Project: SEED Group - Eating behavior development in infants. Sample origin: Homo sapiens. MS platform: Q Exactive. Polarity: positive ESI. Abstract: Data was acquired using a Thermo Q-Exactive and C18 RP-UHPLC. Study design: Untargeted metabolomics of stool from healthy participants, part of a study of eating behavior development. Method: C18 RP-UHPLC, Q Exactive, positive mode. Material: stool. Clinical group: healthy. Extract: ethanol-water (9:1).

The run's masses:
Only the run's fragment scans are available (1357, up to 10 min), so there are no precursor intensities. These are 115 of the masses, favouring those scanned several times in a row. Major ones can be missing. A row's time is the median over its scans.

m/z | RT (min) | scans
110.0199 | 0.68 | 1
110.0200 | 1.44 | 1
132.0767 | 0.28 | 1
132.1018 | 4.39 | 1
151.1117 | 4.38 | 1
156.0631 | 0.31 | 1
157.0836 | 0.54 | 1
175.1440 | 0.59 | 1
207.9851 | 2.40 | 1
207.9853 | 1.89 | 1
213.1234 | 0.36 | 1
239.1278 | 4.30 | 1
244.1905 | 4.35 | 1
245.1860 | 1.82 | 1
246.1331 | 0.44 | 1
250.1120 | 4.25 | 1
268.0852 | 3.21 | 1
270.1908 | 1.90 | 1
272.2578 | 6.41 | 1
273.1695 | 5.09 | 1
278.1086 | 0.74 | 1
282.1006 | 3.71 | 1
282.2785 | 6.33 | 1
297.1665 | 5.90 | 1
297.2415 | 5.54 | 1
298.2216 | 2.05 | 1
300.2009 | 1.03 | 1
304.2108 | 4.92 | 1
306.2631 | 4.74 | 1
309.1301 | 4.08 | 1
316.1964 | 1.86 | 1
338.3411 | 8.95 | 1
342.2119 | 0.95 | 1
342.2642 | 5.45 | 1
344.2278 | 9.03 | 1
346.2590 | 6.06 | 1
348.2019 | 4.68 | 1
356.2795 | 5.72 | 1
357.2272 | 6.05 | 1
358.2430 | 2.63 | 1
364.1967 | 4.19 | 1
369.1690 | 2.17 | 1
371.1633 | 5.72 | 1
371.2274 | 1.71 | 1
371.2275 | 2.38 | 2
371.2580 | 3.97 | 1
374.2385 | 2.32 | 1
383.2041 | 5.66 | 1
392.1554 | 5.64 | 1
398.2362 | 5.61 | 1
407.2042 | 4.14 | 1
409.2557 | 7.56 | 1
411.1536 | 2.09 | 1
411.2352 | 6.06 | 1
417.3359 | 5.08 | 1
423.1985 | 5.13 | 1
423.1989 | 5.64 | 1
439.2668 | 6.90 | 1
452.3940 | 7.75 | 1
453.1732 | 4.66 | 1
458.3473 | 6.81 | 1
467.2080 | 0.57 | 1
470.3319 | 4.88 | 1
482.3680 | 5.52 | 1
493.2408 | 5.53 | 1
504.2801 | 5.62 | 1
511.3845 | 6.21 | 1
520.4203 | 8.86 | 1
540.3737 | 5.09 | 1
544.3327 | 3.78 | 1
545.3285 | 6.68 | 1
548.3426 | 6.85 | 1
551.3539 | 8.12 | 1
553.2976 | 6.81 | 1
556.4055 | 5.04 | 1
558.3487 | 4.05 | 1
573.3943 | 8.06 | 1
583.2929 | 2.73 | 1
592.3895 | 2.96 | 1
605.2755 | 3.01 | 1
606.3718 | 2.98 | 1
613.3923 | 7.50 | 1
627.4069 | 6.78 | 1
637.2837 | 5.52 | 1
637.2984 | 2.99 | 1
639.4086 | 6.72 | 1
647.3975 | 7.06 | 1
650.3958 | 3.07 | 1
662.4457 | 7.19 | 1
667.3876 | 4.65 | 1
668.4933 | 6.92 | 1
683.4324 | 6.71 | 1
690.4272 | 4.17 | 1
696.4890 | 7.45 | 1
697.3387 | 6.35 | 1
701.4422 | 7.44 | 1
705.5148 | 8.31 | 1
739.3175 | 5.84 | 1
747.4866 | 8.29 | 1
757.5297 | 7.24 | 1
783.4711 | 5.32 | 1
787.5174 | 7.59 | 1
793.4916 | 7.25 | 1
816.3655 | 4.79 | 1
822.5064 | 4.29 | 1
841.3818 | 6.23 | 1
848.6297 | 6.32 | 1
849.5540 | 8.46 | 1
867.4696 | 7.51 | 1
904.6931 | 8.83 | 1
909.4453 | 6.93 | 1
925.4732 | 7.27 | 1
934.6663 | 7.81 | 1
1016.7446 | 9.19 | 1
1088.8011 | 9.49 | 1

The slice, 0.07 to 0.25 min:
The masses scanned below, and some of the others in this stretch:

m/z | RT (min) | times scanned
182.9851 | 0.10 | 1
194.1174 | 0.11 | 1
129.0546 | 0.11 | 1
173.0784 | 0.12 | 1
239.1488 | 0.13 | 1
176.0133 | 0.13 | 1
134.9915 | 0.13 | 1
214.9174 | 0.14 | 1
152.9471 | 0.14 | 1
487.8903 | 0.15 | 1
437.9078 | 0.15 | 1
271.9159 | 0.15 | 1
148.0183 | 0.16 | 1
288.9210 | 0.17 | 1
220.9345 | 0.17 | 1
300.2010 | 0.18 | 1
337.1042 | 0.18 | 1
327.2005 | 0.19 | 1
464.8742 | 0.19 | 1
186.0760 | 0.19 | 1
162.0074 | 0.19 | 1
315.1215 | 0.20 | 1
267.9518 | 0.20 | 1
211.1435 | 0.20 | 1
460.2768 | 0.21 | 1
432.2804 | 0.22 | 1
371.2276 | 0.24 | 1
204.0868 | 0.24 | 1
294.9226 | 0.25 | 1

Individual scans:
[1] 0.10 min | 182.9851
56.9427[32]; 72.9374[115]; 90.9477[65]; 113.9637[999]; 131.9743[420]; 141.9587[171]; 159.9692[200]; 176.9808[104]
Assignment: Likely inorganic or metal-containing ion.

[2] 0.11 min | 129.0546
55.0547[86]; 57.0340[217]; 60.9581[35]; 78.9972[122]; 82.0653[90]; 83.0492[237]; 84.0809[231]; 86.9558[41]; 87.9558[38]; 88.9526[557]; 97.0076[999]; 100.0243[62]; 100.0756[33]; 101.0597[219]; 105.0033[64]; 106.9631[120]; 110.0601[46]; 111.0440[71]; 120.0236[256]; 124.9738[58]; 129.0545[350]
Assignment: Neutral losses: CO to 101.0597, CH2O2 to 83.0492. Small ions: 111.0440 C6H7O2+, 101.0597 C5H9O2+, 83.0492 C5H7O+, 57.0340 C3H5O+, 55.0547 C4H7+.

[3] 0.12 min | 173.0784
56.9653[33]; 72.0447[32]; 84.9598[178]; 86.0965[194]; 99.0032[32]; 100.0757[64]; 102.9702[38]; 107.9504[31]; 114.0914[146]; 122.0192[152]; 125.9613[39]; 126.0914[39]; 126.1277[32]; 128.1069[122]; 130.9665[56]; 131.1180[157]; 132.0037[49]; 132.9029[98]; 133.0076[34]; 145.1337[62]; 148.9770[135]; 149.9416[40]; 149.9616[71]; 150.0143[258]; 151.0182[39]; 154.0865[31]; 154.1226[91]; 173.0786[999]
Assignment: Small ions: 100.0757 C5H10NO+.

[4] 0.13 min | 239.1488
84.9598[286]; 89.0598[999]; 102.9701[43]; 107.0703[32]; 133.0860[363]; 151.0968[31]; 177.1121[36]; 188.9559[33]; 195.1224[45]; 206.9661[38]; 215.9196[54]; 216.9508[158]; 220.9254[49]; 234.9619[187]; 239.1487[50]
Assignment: [M+H]+ of C10H22O6, probably pentaethylene glycol, OCCOCCOCCOCCOCCO. Class: Organooxygen compounds.
Structure candidates for C10H22O6 [M+H]+, most likely first: pentaethylene glycol, OCCOCCOCCOCCOCCO, p=87%; other, p=13%
Assigned peaks: 89.0598 C4H9O2+ (piece *CCOCCO); 195.1224 C8H19O5+ loss of C2H4O; 239.1487 precursor

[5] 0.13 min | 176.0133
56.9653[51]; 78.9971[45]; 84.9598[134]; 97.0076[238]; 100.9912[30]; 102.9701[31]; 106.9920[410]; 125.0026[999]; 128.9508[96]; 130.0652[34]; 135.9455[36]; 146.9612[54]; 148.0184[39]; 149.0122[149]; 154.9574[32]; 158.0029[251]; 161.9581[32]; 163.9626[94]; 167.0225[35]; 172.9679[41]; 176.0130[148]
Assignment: Likely calcium adduct ion: CaC6H6N3O+.

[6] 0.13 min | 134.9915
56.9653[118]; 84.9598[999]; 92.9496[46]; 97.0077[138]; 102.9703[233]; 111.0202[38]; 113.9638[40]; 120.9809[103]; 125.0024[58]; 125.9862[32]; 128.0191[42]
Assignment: Likely inorganic or metal-containing ion. A better scan would help confirm this.

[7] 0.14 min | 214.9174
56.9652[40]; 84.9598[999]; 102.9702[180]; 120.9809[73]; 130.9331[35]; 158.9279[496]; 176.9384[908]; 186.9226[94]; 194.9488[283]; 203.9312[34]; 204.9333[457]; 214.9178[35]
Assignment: Likely inorganic or metal-containing ion.

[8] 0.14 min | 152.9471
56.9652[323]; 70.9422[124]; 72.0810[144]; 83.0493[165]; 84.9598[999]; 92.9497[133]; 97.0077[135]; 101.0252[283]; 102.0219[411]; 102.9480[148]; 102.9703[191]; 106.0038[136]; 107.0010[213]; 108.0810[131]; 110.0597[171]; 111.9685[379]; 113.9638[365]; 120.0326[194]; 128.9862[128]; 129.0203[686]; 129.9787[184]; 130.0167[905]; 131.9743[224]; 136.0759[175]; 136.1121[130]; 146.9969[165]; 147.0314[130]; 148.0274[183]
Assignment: No annotation.

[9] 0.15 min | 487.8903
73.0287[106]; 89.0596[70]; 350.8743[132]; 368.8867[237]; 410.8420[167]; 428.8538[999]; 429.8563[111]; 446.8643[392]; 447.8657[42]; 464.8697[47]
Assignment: Likely inorganic or metal-containing ion.

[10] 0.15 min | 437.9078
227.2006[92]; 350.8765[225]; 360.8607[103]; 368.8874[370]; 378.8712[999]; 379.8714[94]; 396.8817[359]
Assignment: Likely inorganic or metal-containing ion.

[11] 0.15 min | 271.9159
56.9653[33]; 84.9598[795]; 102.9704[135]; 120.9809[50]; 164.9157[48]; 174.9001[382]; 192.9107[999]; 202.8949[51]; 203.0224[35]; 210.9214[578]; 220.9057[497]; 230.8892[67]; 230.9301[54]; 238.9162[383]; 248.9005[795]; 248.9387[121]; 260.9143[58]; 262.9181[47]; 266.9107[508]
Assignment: Likely inorganic or metal-containing ion.

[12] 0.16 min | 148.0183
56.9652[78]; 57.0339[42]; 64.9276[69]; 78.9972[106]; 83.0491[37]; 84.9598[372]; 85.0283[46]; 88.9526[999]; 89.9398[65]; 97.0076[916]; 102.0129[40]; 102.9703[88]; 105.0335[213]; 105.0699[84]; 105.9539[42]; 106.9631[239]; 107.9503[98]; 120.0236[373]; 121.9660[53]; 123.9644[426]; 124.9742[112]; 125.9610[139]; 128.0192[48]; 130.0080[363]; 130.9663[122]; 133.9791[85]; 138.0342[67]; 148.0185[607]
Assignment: Neutral losses: H2O to 130.0080, CO to 120.0236.

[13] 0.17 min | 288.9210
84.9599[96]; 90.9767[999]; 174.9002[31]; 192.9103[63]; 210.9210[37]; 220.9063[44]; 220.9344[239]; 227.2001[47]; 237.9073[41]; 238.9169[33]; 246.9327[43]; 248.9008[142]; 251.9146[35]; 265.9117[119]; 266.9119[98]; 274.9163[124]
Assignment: Likely inorganic or metal-containing ion.

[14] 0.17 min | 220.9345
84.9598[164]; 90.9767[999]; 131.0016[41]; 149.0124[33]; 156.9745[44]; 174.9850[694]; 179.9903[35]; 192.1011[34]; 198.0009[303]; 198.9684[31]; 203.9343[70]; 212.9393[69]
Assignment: Likely inorganic or metal-containing ion.

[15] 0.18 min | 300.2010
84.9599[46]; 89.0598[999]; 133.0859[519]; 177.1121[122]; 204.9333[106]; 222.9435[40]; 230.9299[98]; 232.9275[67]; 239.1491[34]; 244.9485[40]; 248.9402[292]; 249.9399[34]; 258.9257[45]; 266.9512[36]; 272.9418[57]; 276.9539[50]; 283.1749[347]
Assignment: [M+NH4]+ of C12H26O7, probably Hexaethylene glycol, OCCOCCOCCOCCOCCOCCO.
Structure candidates for C12H26O7 [M+NH4]+, most likely first: Hexaethylene glycol, OCCOCCOCCOCCOCCOCCO, p=83%; other, p=17%
Assigned peaks: 89.0598 C4H9O2+ (piece *CCOCCO); 283.1749 C12H27O7+ loss of NH3

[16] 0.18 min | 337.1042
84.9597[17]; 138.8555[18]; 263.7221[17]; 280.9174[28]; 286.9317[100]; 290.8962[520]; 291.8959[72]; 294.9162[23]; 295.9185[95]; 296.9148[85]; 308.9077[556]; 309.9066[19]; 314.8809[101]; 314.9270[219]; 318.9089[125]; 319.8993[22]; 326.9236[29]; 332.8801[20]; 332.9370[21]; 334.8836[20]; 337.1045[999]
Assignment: Ion formula C18H18NaO5+; adduct and structure open. Another ion of the same compound would help confirm this. Some main peaks are unassigned, so the spectrum may be mixed.

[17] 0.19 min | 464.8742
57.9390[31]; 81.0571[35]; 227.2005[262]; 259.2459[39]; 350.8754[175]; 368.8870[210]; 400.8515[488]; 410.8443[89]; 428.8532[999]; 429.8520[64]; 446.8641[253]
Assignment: Likely inorganic or metal-containing ion.

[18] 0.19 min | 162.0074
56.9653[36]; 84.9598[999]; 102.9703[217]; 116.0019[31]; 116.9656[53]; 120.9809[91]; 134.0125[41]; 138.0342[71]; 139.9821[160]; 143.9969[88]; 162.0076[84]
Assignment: Likely metal adduct ion.

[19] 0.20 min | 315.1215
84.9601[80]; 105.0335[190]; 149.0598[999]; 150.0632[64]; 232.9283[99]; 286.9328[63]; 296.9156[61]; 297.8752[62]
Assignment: Ranked ion formulas (unconfirmed): C18H19O5+, score 0.11.

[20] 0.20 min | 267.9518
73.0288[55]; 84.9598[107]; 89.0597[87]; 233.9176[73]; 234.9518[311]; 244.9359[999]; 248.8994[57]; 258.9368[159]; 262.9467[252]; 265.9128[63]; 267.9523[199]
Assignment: Likely inorganic or metal-containing ion.

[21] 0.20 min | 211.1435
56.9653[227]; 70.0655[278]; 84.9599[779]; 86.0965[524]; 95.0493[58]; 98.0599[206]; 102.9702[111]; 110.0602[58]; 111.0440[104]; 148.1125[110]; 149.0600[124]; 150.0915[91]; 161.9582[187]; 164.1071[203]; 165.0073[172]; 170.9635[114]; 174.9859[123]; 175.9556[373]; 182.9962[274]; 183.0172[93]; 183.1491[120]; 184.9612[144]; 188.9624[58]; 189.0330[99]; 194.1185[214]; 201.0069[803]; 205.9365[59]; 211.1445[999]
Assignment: Ion formula C11H19N2O2+; adduct and structure open. Some main peaks are unassigned, so the spectrum may be mixed.

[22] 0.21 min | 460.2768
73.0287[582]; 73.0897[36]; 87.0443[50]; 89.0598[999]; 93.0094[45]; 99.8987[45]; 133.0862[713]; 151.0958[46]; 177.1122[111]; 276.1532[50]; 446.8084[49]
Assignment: Likely formula C19H38O11 ([M+NH4]+, ion C19H42NO11+). Class: Carboxylic acids and derivatives.
Structure candidates for C19H38O11 [M+NH4]+, most likely first: O=COCCOCCOCCOCCOCCOCCOCCOCCOCCO (in silico), p=21%; other, p=79%
Assigned peaks: 73.0287 C3H5O2+; 87.0443 C4H7O2+; 89.0598 C4H9O2+; 151.0958 C6H15O4+; 177.1122 C8H17O4+

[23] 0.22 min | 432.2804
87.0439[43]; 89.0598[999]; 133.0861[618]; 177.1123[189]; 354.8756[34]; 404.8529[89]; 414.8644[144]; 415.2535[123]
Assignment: [M+NH4]+ of C18H38O10, probably Nonaethylene glycol, OCCOCCOCCOCCOCCOCCOCCOCCOCCO.
Structure candidates for C18H38O10 [M+NH4]+, most likely first: Nonaethylene glycol, OCCOCCOCCOCCOCCOCCOCCOCCOCCO, p=86%; other, p=14%
Assigned peaks: 87.0439 C4H7O2+; 89.0598 C4H9O2+ (piece *CCOCCO); 177.1123 C8H17O4+ (piece *CCOCCOCCOCCO); 415.2535 C18H39O10+ loss of NH3

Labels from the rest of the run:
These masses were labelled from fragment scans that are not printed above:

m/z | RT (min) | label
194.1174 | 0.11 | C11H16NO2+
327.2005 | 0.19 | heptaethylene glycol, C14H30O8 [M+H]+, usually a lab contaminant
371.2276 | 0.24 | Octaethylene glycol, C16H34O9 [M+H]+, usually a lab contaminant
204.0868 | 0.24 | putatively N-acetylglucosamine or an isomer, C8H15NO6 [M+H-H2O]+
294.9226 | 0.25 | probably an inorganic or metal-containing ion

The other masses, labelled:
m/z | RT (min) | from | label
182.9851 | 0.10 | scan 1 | probably an inorganic or metal-containing ion
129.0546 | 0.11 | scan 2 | unknown
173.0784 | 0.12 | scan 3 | unknown
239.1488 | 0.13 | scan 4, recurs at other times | likely pentaethylene glycol, C10H22O6 [M+H]+, usually a lab contaminant (perhaps background, or a peak's tail)
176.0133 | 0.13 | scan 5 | probably a calcium adduct ion
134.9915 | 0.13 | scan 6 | probably an inorganic or metal-containing ion
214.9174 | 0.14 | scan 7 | probably an inorganic or metal-containing ion
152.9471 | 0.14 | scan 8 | unknown
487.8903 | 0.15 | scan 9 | probably an inorganic or metal-containing ion
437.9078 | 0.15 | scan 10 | probably an inorganic or metal-containing ion
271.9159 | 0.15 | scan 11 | probably an inorganic or metal-containing ion
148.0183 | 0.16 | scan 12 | unknown
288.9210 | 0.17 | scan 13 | probably an inorganic or metal-containing ion
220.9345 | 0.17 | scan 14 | probably an inorganic or metal-containing ion
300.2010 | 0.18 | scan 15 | likely Hexaethylene glycol, C12H26O7 [M+NH4]+, usually a lab contaminant
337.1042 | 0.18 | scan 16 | probably C18H18NaO5+ (the spectrum may be mixed)
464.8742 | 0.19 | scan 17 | probably an inorganic or metal-containing ion
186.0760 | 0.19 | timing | probably [M+H-2H2O]+ of the molecule that gives 204.0868 (putatively N-acetylglucosamine or an isomer)
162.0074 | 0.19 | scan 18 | probably a metal adduct ion
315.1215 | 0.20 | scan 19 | unknown
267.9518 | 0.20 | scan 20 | probably an inorganic or metal-containing ion
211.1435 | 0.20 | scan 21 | probably C11H19N2O2+ (the spectrum may be mixed)
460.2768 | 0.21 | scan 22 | probably C19H38O11 [M+NH4]+
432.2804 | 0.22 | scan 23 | likely Nonaethylene glycol, C18H38O10 [M+NH4]+, usually a lab contaminant

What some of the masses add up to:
- At 0.24 min, 2 masses probably come from one molecule, putatively N-acetylglucosamine or an isomer (C8H15NO6): 204.0868 [M+H-H2O]+ and 186.0760 [M+H-2H2O]+.